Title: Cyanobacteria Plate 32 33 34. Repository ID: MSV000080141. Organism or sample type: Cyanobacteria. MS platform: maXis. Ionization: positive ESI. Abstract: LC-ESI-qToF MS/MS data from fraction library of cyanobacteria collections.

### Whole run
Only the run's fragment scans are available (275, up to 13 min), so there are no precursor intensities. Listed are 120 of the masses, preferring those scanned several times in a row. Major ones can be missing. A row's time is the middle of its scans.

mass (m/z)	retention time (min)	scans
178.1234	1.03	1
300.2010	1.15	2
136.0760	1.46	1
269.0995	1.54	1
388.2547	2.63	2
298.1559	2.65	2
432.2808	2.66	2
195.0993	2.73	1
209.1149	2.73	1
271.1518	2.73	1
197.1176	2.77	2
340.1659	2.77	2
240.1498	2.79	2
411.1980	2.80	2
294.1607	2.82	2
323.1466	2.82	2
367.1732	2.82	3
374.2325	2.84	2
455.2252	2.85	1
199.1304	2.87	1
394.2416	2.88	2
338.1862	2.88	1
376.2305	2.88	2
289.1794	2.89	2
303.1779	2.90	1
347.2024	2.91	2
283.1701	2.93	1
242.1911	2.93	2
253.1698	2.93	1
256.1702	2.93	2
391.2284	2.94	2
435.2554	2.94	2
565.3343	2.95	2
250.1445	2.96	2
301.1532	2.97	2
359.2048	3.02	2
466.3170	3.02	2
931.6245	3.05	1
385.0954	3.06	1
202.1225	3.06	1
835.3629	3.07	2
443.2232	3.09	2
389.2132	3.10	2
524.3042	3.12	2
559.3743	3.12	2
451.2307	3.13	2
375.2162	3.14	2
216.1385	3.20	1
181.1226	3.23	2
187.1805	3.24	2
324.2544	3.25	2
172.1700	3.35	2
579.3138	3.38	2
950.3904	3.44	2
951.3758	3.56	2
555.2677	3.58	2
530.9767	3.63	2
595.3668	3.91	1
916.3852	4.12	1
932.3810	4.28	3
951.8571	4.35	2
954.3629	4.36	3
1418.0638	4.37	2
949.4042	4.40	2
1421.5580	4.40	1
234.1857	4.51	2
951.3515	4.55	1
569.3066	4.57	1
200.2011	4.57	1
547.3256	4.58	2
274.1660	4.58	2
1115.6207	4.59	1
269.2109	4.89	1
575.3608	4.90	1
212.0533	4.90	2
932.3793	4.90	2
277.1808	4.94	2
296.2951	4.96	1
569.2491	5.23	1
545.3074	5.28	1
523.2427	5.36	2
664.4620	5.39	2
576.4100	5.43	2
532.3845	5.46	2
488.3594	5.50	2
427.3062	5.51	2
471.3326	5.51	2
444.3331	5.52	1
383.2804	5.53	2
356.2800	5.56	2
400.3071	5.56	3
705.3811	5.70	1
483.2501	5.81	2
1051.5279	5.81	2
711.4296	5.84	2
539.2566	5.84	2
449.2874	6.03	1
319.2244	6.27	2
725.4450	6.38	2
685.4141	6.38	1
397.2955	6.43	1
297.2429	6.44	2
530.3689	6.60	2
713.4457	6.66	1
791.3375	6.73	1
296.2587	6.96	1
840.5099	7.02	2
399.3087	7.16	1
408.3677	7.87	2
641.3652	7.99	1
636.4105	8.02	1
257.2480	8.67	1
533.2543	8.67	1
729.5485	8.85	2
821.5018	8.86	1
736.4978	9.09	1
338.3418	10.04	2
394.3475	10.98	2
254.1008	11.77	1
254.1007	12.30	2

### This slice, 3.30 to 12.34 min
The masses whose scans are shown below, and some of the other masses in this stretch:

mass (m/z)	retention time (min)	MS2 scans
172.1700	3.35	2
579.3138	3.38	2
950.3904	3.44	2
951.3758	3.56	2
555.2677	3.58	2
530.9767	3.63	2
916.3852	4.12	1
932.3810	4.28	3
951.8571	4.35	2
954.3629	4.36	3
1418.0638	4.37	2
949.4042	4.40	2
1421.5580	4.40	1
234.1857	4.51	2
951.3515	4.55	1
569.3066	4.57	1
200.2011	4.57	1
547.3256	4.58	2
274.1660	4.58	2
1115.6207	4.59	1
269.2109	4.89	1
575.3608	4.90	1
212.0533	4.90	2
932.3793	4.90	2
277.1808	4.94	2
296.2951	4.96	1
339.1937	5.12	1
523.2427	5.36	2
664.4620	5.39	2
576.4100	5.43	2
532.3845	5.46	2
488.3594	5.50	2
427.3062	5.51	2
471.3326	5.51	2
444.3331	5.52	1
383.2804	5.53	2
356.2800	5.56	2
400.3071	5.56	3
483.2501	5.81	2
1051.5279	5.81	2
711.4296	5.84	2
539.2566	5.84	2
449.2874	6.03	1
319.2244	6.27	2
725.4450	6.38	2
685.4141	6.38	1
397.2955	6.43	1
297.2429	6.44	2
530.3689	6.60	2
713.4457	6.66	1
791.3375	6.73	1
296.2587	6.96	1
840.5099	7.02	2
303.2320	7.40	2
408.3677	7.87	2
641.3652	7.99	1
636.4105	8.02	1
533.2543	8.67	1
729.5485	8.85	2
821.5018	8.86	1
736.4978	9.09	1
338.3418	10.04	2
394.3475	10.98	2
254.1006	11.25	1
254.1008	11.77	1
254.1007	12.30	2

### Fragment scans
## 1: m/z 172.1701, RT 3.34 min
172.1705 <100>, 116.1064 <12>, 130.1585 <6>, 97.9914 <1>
C10H22NO+; most likely C10H21NO as [M+H]+. No structure assigned.
Peaks: 172.1705 = C10H22NO+ precursor; 130.1585 = C8H20N+ (C2H2O lost); 116.1064 = C6H14NO+ (C4H8 lost)
Candidates for C10H21NO [M+H]+, with the chance of each: N,N-Dibutylacetamide, CCCCN(CCCC)C(C)=O (43%); N,N-bis(2-methylpropyl)acetamide, CC(=O)N(CC(C)C)CC(C)C (4%); none of these (53%)

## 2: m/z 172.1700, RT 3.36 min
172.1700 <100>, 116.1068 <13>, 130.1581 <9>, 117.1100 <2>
C10H22NO+; most likely C10H21NO as [M+H]+. No structure assigned. Class: Carboxylic acids and derivatives.
Peaks: 172.1700 = C10H22NO+ precursor; 130.1581 = C8H20N+ (C2H2O lost); 116.1068 = C6H14NO+ (C4H8 lost)

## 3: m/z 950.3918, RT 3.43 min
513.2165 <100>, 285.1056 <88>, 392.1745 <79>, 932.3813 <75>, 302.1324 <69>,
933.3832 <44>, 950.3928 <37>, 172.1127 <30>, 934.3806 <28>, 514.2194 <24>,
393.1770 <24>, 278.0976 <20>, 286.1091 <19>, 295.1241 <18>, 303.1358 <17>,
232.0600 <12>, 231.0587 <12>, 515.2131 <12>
Mass differences fit H2O to 932.3813. By mass alone: 172.1127 C12H14N+. No confident formula. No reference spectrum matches.

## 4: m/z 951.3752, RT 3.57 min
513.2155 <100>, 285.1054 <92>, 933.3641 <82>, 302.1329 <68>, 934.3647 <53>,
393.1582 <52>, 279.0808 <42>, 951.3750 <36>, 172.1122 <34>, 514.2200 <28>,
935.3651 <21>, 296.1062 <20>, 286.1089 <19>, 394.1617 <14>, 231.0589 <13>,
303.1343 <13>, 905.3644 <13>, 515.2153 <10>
Mass differences fit H2O to 933.3641, CH2O2 to 905.3644. By mass alone: 172.1122 C12H14N+. No confident formula. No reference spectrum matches.

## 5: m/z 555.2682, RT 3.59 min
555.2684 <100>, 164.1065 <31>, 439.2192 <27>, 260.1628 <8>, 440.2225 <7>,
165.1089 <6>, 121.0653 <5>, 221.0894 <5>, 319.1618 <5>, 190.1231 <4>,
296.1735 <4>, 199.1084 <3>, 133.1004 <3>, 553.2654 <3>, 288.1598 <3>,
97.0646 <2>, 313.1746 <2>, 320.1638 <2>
By mass alone: 133.1004 C10H13+, 121.0653 C8H9O+. No confident formula. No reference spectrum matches.

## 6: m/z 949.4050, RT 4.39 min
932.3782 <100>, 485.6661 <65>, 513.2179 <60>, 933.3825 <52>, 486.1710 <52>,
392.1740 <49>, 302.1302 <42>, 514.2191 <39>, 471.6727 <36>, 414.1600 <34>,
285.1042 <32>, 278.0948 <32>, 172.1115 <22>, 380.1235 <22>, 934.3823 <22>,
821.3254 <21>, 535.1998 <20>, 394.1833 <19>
Mass differences fit NH3 to 932.3782. By mass alone: 172.1115 C12H14N+. No confident formula. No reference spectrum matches.

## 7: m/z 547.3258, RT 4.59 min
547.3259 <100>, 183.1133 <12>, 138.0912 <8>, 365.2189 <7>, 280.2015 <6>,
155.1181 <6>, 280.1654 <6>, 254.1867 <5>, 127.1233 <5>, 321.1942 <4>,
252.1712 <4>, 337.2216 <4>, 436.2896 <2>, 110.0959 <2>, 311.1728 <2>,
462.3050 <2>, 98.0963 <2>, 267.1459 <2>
Tentatively Westiellamide, CC(C)C1NC(=O)C2N=C(OC2C)C(C(C)C)NC(=O)C2N=C(OC2C)C(C(C)C)NC(=O)C2N=C1OC2C or a related isomer (C27H42N6O6, [M+H]+). Class: Carboxylic acids and derivatives.
Peaks: 547.3259 = C27H43N6O6+ precursor; 462.3050 = C24H40N5O4+ (C3H3NO2 lost); 436.2896 = C22H38N5O4+; 365.2189 = C18H29N4O4+; 337.2216 = C17H29N4O3+; 280.2015 = C15H26N3O2+; 280.1654 = C14H22N3O3+; 267.1459 = C12H19N4O3+; 254.1867 = C13H24N3O2+; 252.1712 = C13H22N3O2+; 183.1133 = C9H15N2O2+; 155.1181 = C8H15N2O+; 138.0912 = C8H12NO+; 127.1233 = C7H15N2+; 110.0959 = C7H12N+; 98.0963 = C6H12N+
Candidates for C27H42N6O6 [M+H]+, with the chance of each: Westiellamide, CC(C)C1NC(=O)C2N=C(OC2C)C(C(C)C)NC(=O)C2N=C(OC2C)C(C(C)C)NC(=O)C2N=C1OC2C (32%); none of these (68%)

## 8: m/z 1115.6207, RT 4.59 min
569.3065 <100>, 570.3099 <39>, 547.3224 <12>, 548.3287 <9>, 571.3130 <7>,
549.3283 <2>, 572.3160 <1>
Elutes with scan 7, and together they fit one molecule, C27H42N6O6, as [M+H]+ there and [2M+Na]+ here. So this ion is probably C54H84N12NaO12+.

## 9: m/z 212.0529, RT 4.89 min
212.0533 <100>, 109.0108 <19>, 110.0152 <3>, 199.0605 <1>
Ion formula C13H10NS+; adduct and structure open.
Peaks: 212.0533 = C13H10NS+ precursor; 109.0108 = C6H5S+

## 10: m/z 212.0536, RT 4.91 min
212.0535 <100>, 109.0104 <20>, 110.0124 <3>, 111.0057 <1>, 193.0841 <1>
Ion formula C13H10NS+; adduct and structure open. Class: Benzothiazoles.
Peaks: 212.0535 = C13H10NS+ precursor; 109.0104 = C6H5S+

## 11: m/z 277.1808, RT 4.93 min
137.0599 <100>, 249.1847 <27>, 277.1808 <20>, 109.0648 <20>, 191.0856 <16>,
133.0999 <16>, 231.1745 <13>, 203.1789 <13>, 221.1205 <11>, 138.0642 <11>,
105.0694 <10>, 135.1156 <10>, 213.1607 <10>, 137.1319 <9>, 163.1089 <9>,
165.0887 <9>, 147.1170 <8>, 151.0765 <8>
Ion formula C17H25O3+; adduct and structure open.
Peaks: 277.1808 = C17H25O3+ precursor; 249.1847 = C16H25O2+ (CO lost); 231.1745 = C16H23O+ (CH2O2 lost); 203.1789 = C15H23+ (C2H2O3 lost); 147.1170 = C11H15+; 137.1319 = C10H17+; 137.0599 = C8H9O2+; 109.0648 = C7H9O+; 105.0694 = C8H9+

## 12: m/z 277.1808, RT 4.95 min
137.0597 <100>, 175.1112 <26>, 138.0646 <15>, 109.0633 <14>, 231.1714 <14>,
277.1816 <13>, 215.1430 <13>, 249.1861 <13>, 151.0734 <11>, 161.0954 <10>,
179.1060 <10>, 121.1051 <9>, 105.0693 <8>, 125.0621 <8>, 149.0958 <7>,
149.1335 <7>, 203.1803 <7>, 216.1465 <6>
Ion formula C17H25O3+; adduct and structure open.
Peaks: 277.1816 = C17H25O3+ precursor; 249.1861 = C16H25O2+ (CO lost); 215.1430 = C15H19O+ (C2H6O2 lost); 203.1803 = C15H23+ (C2H2O3 lost); 179.1060 = C11H15O2+ (C6H10O lost); 175.1112 = C12H15O+; 161.0954 = C11H13O+; 149.0958 = C10H13O+; 137.0597 = C8H9O2+; 105.0693 = C8H9+

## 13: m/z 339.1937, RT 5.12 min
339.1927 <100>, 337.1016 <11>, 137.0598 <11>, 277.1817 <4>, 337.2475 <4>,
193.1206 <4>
Best ion formula, uncertain: C20H28NaO3+. A better scan would help confirm this.

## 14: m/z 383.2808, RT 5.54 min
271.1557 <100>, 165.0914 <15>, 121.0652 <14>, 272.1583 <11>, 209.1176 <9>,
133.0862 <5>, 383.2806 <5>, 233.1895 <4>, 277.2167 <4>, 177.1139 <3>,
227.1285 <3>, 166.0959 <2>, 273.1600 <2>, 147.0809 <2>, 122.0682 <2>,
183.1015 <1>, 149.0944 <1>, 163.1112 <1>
[M+H]+ of C22H38O5; best candidate, uncertain: Triton X-45(n=4), CC(C)(C)CC(C)(C)c1ccc(OCCOCCOCCOCCO)cc1. Class: Benzene and substituted derivatives.
Peaks: 383.2806 = C22H39O5+ precursor; 271.1557 = C14H23O5+; 233.1895 = C16H25O+; 209.1176 = C12H17O3+; 165.0914 = C10H13O2+; 121.0652 = C8H9O+
Candidates for C22H38O5 [M+H]+, with the chance of each: Triton X-45(n=4), CC(C)(C)CC(C)(C)c1ccc(OCCOCCOCCOCCO)cc1 (70%); CCCCCC(C)(C)c1ccc(OCCOCCOCCOCCO)cc1 (4%); none of these (26%)

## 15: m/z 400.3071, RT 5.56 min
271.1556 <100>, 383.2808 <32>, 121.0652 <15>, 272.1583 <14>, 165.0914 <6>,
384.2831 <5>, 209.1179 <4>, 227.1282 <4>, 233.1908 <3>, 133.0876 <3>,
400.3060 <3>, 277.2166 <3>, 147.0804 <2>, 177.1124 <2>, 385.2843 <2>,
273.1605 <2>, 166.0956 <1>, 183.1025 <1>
Appears at about the same time as scan 14, and together they fit one molecule, C22H38O5, as [M+H]+ there and [M+NH4]+ here. [M+NH4]+ of C22H38O5; best candidate, uncertain: Triton X-45(n=4), CC(C)(C)CC(C)(C)c1ccc(OCCOCCOCCOCCO)cc1. Class: Benzene and substituted derivatives.
Peaks: 400.3060 = C22H42NO5+ precursor; 383.2808 = C22H39O5+ (NH3 lost); 271.1556 = C14H23O5+; 209.1179 = C12H17O3+; 165.0914 = C10H13O2+; 121.0652 = C8H9O+
Candidates for C22H38O5 [M+NH4]+, with the chance of each: Triton X-45(n=4), CC(C)(C)CC(C)(C)c1ccc(OCCOCCOCCOCCO)cc1 (68%); CCCCCC(C)(C)c1ccc(OCCOCCOCCOCCO)cc1 (3%); none of these (29%)

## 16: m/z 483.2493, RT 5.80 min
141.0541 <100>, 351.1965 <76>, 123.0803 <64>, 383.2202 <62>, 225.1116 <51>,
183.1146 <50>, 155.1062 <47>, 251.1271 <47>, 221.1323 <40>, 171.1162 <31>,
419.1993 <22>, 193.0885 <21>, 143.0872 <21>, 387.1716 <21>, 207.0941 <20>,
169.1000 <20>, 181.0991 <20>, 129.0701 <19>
By mass alone: 171.1162 C13H15+, 129.0701 C10H9+. Tentative formulas, best first: C25H40O7P+, score 0.33. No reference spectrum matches.

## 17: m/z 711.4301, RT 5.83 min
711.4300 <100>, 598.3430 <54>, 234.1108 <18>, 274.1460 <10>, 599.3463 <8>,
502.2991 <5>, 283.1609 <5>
C37H60N4NaO8+; most likely C37H60N4O8 as [M+Na]+. No structure assigned. Class: Peptidomimetics.
Peaks: 711.4300 = C37H60N4NaO8+ precursor; 598.3430 = C31H49N3NaO7+; 274.1460 = C19H18N2+•
Candidates for C37H60N4O8 [M+Na]+, with the chance of each: Veraguamide C, C#CCCCC1OC(=O)C(C(C)C)N(C)C(=O)C2CCCN2C(=O)C(C(C)CC)OC(=O)C(C(C)C)N(C)C(=O)C(C(C)C)NC(=O)C1C (38%); none of these (62%)

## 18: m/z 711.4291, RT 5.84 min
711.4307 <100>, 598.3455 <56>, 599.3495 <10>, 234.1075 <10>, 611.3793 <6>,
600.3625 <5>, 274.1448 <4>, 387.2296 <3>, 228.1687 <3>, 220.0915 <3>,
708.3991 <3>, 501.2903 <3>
C37H60N4NaO8+; most likely C37H60N4O8 as [M+Na]+. No structure assigned. Class: Peptidomimetics.
Peaks: 711.4307 = C37H60N4NaO8+ precursor; 274.1448 = C16H20NO3+; 228.1687 = C9H23N3NaO2+
Candidates for C37H60N4O8 [M+Na]+, with the chance of each: Veraguamide C, C#CCCCC1OC(=O)C(C(C)C)N(C)C(=O)C2CCCN2C(=O)C(C(C)CC)OC(=O)C(C(C)C)N(C)C(=O)C(C(C)C)NC(=O)C1C (38%); none of these (62%)

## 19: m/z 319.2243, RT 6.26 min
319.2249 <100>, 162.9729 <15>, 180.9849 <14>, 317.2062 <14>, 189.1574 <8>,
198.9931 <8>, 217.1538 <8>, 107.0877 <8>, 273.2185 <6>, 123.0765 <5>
Best ion formula, uncertain: C18H32NaO3+. A better scan would help confirm this.

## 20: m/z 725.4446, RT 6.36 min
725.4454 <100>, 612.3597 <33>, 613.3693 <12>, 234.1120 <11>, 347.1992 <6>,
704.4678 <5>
Best ion formula, uncertain: C38H62N4NaO8+.
Peaks: 725.4454 = C38H62N4NaO8+ precursor; 234.1120 = C13H16NO3+
Candidates for C38H62N4O8 [M+Na]+, with the chance of each: C#CCCCC1OC(=O)C(C(C)C)N(C)C(=O)C2CCCN2C(=O)C(C(C)CC)OC(=O)C(C(C)CC)NC(=O)C(C(C)CC)NC(=O)C1C (in silico) (10%); veraguamide D, C#CCCCC1OC(=O)C(C(C)CC)N(C)C(=O)C2CCCN2C(=O)C(C(C)CC)OC(=O)C(C(C)C)N(C)C(=O)C(C(C)C)N=C(O)C1C (6%); C#CCCCC1OC(=O)C(C(C)CC)N(C)C(=O)C2CCCN2C(=O)C(C(C)C)OC(=O)C(C(C)CC)N(C)C(=O)C(C(C)C)NC(=O)C1C (3%); none of these (81%)

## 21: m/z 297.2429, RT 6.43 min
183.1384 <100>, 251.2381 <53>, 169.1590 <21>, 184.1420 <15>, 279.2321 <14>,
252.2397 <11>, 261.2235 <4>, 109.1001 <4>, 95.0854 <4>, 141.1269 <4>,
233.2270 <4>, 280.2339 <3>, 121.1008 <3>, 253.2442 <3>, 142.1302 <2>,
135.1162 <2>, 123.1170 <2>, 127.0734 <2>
Ion formula C18H33O3+; adduct and structure open.
Peaks: 279.2321 = C18H31O2+ (H2O lost); 251.2381 = C17H31O+ (CH2O2 lost); 183.1384 = C11H19O2+; 169.1590 = C11H21O+; 109.1001 = C8H13+

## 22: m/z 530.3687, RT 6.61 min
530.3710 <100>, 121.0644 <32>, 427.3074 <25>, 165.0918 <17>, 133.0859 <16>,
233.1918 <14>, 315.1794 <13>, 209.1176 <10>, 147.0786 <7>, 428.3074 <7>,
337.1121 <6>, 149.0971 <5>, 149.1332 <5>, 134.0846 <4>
By mass alone: 165.0918 C10H13O2+, 149.1332 C11H17+, 149.0971 C10H13O+. No confident formula. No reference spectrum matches.

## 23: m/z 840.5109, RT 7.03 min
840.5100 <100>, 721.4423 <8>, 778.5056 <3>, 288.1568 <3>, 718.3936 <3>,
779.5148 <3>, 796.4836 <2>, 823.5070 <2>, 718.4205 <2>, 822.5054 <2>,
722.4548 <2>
C43H71N5NaO10+; most likely C43H71N5O10 as [M+Na]+. No structure assigned.
Peaks: 840.5100 = C43H71N5NaO10+ precursor; 823.5070 = C43H70N5NaO9+•; 778.5056 = C42H69N5NaO7+ (CH2O3 lost)

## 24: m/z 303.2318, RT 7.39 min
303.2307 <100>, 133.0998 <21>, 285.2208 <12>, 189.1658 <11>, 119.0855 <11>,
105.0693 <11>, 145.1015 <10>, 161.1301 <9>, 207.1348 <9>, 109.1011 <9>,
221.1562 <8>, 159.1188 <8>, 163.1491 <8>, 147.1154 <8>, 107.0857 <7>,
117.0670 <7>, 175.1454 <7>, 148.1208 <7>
Ion formula C20H31O2+; adduct and structure open.
Peaks: 303.2307 = C20H31O2+ precursor; 285.2208 = C20H29O+ (H2O lost); 163.1491 = C12H19+; 145.1015 = C11H13+; 119.0855 = C9H11+; 109.1011 = C8H13+; 107.0857 = C8H11+; 105.0693 = C8H9+

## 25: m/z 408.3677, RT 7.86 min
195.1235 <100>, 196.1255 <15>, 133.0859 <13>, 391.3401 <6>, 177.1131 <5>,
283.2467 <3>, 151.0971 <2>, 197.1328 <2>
C22H50NO5+; most likely C22H46O5 as [M+NH4]+. No structure assigned. Class: Organooxygen compounds.
Peaks: 391.3401 = C22H47O5+ (NH3 lost); 195.1235 = C8H19O5+
Candidates for C22H46O5 [M+NH4]+, with the chance of each: 2-[2-[2-(2-tetradecoxyethoxy)ethoxy]ethoxy]ethanol, CCCCCCCCCCCCCCOCCOCCOCCOCCO (47%); CCCCCCCCCCC(C)CCOCCOCCOCCOCCO (in silico) (3%); none of these (50%)

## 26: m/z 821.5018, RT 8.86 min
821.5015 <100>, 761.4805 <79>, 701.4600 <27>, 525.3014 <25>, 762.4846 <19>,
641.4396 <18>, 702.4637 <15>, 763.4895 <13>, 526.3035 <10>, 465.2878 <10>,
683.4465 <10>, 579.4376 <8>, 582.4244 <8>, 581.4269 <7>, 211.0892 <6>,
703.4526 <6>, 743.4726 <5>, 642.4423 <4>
Best ion formula, uncertain: C43H74NaO13+.
Peaks: 821.5015 = C43H74NaO13+ precursor; 761.4805 = C41H70NaO11+ (C2H4O2 lost); 702.4637 = C39H67NaO9+•; 683.4465 = C39H64NaO8+; 641.4396 = C37H62NaO7+; 582.4244 = C35H59NaO5+•; 581.4269 = C30H61O10+; 579.4376 = C36H60NaO4+; 525.3014 = C26H46NaO9+
Candidates for C43H74O13 [M+Na]+, with the chance of each: CCCC(CC(C)=CC(O)C(C)C1CC(O)CCCCC(C)CCC(OC(C)=O)CC(OC(C)=O)CC(OC(C)=O)CCC(C)C(O)C(C)C(=O)O1)OC(C)=O (in silico) (9%); COC(C(CC(OC(C)=O)C(C)C(CCC(C)C1OC2(CCC(C)C(CCC(C)C(C)OC(C)=O)O2)CCC1C)OC(C)=O)OC(C)=O)C(OC(C)=O)C(C)C (8%); none of these (83%)

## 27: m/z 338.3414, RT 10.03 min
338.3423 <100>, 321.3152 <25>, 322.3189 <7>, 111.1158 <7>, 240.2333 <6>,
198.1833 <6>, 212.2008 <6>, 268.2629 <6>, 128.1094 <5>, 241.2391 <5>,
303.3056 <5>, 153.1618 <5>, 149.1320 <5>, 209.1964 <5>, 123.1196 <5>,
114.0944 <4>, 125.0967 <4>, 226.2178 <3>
Tentatively the lipid FA 22:1 amide (C22H43NO, [M+H]+).
Peaks: 338.3423 = C22H44NO+ precursor; 321.3152 = C22H41O+ (NH3 lost); 303.3056 = C22H39+ (H2O + NH3 lost); 268.2629 = C17H34NO+ (C5H10 lost); 240.2333 = C15H30NO+ (C7H14 lost); 226.2178 = C14H28NO+; 212.2008 = C13H26NO+; 149.1320 = C11H17+; 125.0967 = C8H13O+; 111.1158 = C8H15+

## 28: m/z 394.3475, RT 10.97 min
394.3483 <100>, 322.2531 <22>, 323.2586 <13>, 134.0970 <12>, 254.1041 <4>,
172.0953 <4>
[M+H]+ of C28H43N; best candidate, uncertain: DODPA, CC(C)(C)CC(C)(C)c1ccc(Nc2ccc(C(C)(C)CC(C)(C)C)cc2)cc1. Class: Benzene and substituted derivatives.
Peaks: 394.3483 = C28H44N+ precursor; 323.2586 = C23H33N+•; 322.2531 = C23H32N+ (C5H12 lost); 134.0970 = C9H12N+
Candidates for C28H43N [M+H]+, with the chance of each: DODPA, CC(C)(C)CC(C)(C)c1ccc(Nc2ccc(C(C)(C)CC(C)(C)C)cc2)cc1 (68%); none of these (32%)

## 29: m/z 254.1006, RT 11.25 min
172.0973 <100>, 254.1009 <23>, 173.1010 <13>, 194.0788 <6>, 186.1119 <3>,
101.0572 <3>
C10H17NNaO5+; most likely C10H17NO5 as [M+Na]+. No structure assigned. Class: Carboxylic acids and derivatives.
Peaks: 254.1009 = C10H17NNaO5+ precursor; 194.0788 = C8H13NNaO3+ (C2H4O2 lost); 172.0973 = C8H14NO3+ (C2H3NaO2 lost)
Candidates for C10H17NO5 [M+Na]+, with the chance of each: 2-[acetyl(2-acetyloxyethyl)amino]ethyl acetate, CC(=O)OCCN(CCOC(C)=O)C(C)=O (42%); (2-acetamido-3-acetyloxybutyl) acetate, CC(=O)NC(COC(C)=O)C(C)OC(C)=O (4%); CC(=O)OCC(COC(C)=O)N(C)C(C)=O (in silico) (3%); none of these (51%)

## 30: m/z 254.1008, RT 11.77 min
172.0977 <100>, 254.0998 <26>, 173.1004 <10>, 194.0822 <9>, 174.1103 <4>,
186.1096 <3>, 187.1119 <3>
C10H17NNaO5+; most likely C10H17NO5 as [M+Na]+. No structure assigned. Class: Carboxylic acids and derivatives.
Peaks: 254.0998 = C10H17NNaO5+ precursor; 194.0822 = C10H12NO3+; 172.0977 = C8H14NO3+ (C2H3NaO2 lost)
Candidates for C10H17NO5 [M+Na]+, with the chance of each: 2-[acetyl(2-acetyloxyethyl)amino]ethyl acetate, CC(=O)OCCN(CCOC(C)=O)C(C)=O (42%); (2-acetamido-3-acetyloxybutyl) acetate, CC(=O)NC(COC(C)=O)C(C)OC(C)=O (4%); CC(=O)OCC(COC(C)=O)N(C)C(C)=O (in silico) (3%); none of these (51%)

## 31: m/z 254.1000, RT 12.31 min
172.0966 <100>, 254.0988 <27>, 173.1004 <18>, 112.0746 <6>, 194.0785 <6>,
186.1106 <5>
C10H17NNaO5+; most likely C10H17NO5 as [M+Na]+. No structure assigned. Class: Carboxylic acids and derivatives.
Peaks: 254.0988 = C10H17NNaO5+ precursor; 194.0785 = C8H13NNaO3+ (C2H4O2 lost); 172.0966 = C8H14NO3+ (C2H3NaO2 lost); 112.0746 = C6H10NO+
Candidates for C10H17NO5 [M+Na]+, with the chance of each: 2-[acetyl(2-acetyloxyethyl)amino]ethyl acetate, CC(=O)OCCN(CCOC(C)=O)C(C)=O (42%); (2-acetamido-3-acetyloxybutyl) acetate, CC(=O)NC(COC(C)=O)C(C)OC(C)=O (4%); CC(=O)OCC(COC(C)=O)N(C)C(C)=O (in silico) (3%); none of these (51%)

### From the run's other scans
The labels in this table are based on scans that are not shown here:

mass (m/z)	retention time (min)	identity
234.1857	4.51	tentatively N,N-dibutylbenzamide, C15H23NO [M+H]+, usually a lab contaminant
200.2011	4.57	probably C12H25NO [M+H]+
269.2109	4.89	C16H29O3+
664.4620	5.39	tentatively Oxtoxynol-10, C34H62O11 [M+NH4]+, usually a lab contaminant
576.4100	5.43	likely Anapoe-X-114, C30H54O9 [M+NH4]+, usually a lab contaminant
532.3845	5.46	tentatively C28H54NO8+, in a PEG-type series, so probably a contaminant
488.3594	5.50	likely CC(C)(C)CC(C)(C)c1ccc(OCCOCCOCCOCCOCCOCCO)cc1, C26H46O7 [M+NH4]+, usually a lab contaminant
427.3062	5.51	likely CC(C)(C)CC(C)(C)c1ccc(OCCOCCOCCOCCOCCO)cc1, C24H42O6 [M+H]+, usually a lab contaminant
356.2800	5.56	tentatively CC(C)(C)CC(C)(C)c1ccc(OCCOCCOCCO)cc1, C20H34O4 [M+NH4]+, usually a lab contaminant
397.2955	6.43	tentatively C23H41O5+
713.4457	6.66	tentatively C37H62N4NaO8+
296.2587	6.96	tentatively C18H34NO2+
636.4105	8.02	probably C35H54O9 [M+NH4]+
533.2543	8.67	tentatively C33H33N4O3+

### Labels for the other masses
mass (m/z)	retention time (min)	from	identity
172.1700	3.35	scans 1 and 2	probably C10H21NO [M+H]+
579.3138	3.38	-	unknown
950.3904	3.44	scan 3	unknown
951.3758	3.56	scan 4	unknown
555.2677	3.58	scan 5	unknown
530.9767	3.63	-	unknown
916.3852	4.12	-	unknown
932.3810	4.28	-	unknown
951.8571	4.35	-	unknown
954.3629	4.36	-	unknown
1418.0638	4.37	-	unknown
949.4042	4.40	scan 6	unknown
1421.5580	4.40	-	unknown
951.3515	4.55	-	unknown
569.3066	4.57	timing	probably [M+Na]+ of the molecule that gives 547.3256 (tentatively Westiellamide or an isomer)
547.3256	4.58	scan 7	tentatively Westiellamide or an isomer, C27H42N6O6 [M+H]+
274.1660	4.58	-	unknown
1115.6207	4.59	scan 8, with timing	probably [2M+Na]+ of the molecule that gives 547.3256 (tentatively Westiellamide or an isomer)
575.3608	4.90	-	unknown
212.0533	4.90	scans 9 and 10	C13H10NS+
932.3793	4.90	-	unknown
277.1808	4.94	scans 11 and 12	C17H25O3+
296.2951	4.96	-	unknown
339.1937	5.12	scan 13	tentatively C20H28NaO3+
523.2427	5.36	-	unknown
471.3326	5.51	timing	probably [M+H]+ of the molecule that gives 488.3594 (C26H46O7), usually a lab contaminant
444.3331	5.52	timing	probably [M+NH4]+ of the molecule that gives 427.3062 (likely CC(C)(C)CC(C)(C)c1ccc(OCCOCCOCCOCCOCCO)cc1), usually a lab contaminant
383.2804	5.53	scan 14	tentatively Triton X-45(n=4), C22H38O5 [M+H]+, usually a lab contaminant
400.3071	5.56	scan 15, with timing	probably [M+NH4]+ of the molecule that gives 383.2804 (tentatively Triton X-45(n=4)), usually a lab contaminant
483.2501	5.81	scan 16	unknown
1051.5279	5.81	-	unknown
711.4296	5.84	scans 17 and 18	probably C37H60N4O8 [M+Na]+
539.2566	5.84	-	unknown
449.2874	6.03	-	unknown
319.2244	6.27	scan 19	tentatively C18H32NaO3+
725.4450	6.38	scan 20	tentatively C38H62N4NaO8+
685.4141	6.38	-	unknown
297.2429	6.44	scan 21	C18H33O3+
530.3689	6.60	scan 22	unknown
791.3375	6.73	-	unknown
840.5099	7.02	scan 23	probably C43H71N5O10 [M+Na]+
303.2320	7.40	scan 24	C20H31O2+
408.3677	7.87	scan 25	probably C22H46O5 [M+NH4]+
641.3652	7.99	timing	probably [M+Na]+ of the molecule that gives 636.4105 (C35H54O9)
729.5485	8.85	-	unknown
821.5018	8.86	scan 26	tentatively C43H74NaO13+
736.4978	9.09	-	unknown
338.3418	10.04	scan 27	tentatively FA 22:1 amide, C22H43NO [M+H]+, usually a lab contaminant
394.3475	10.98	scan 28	tentatively DODPA, C28H43N [M+H]+, usually a lab contaminant
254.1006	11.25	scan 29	probably C10H17NO5 [M+Na]+
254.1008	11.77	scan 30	probably C10H17NO5 [M+Na]+
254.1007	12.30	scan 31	probably C10H17NO5 [M+Na]+

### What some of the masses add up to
- At 4.58 min, 3 masses probably come from one molecule, tentatively Westiellamide or an isomer (C27H42N6O6): 547.3256 [M+H]+, 569.3066 [M+Na]+ and 1115.6207 [2M+Na]+.
- At 5.50 min, 2 masses probably come from one molecule, likely CC(C)(C)CC(C)(C)c1ccc(OCCOCCOCCOCCOCCOCCO)cc1 (C26H46O7), usually a lab contaminant: 488.3594 [M+NH4]+ and 471.3326 [M+H]+.
- At 5.51 min, 2 masses probably come from one molecule, likely CC(C)(C)CC(C)(C)c1ccc(OCCOCCOCCOCCOCCO)cc1 (C24H42O6), usually a lab contaminant: 427.3062 [M+H]+ and 444.3331 [M+NH4]+.
- At 5.53 min, 2 masses probably come from one molecule, tentatively Triton X-45(n=4) (C22H38O5), usually a lab contaminant: 383.2804 [M+H]+ and 400.3071 [M+NH4]+.
- At 8.02 min, 2 masses probably come from one molecule, C35H54O9: 636.4105 [M+NH4]+ and 641.3652 [M+Na]+.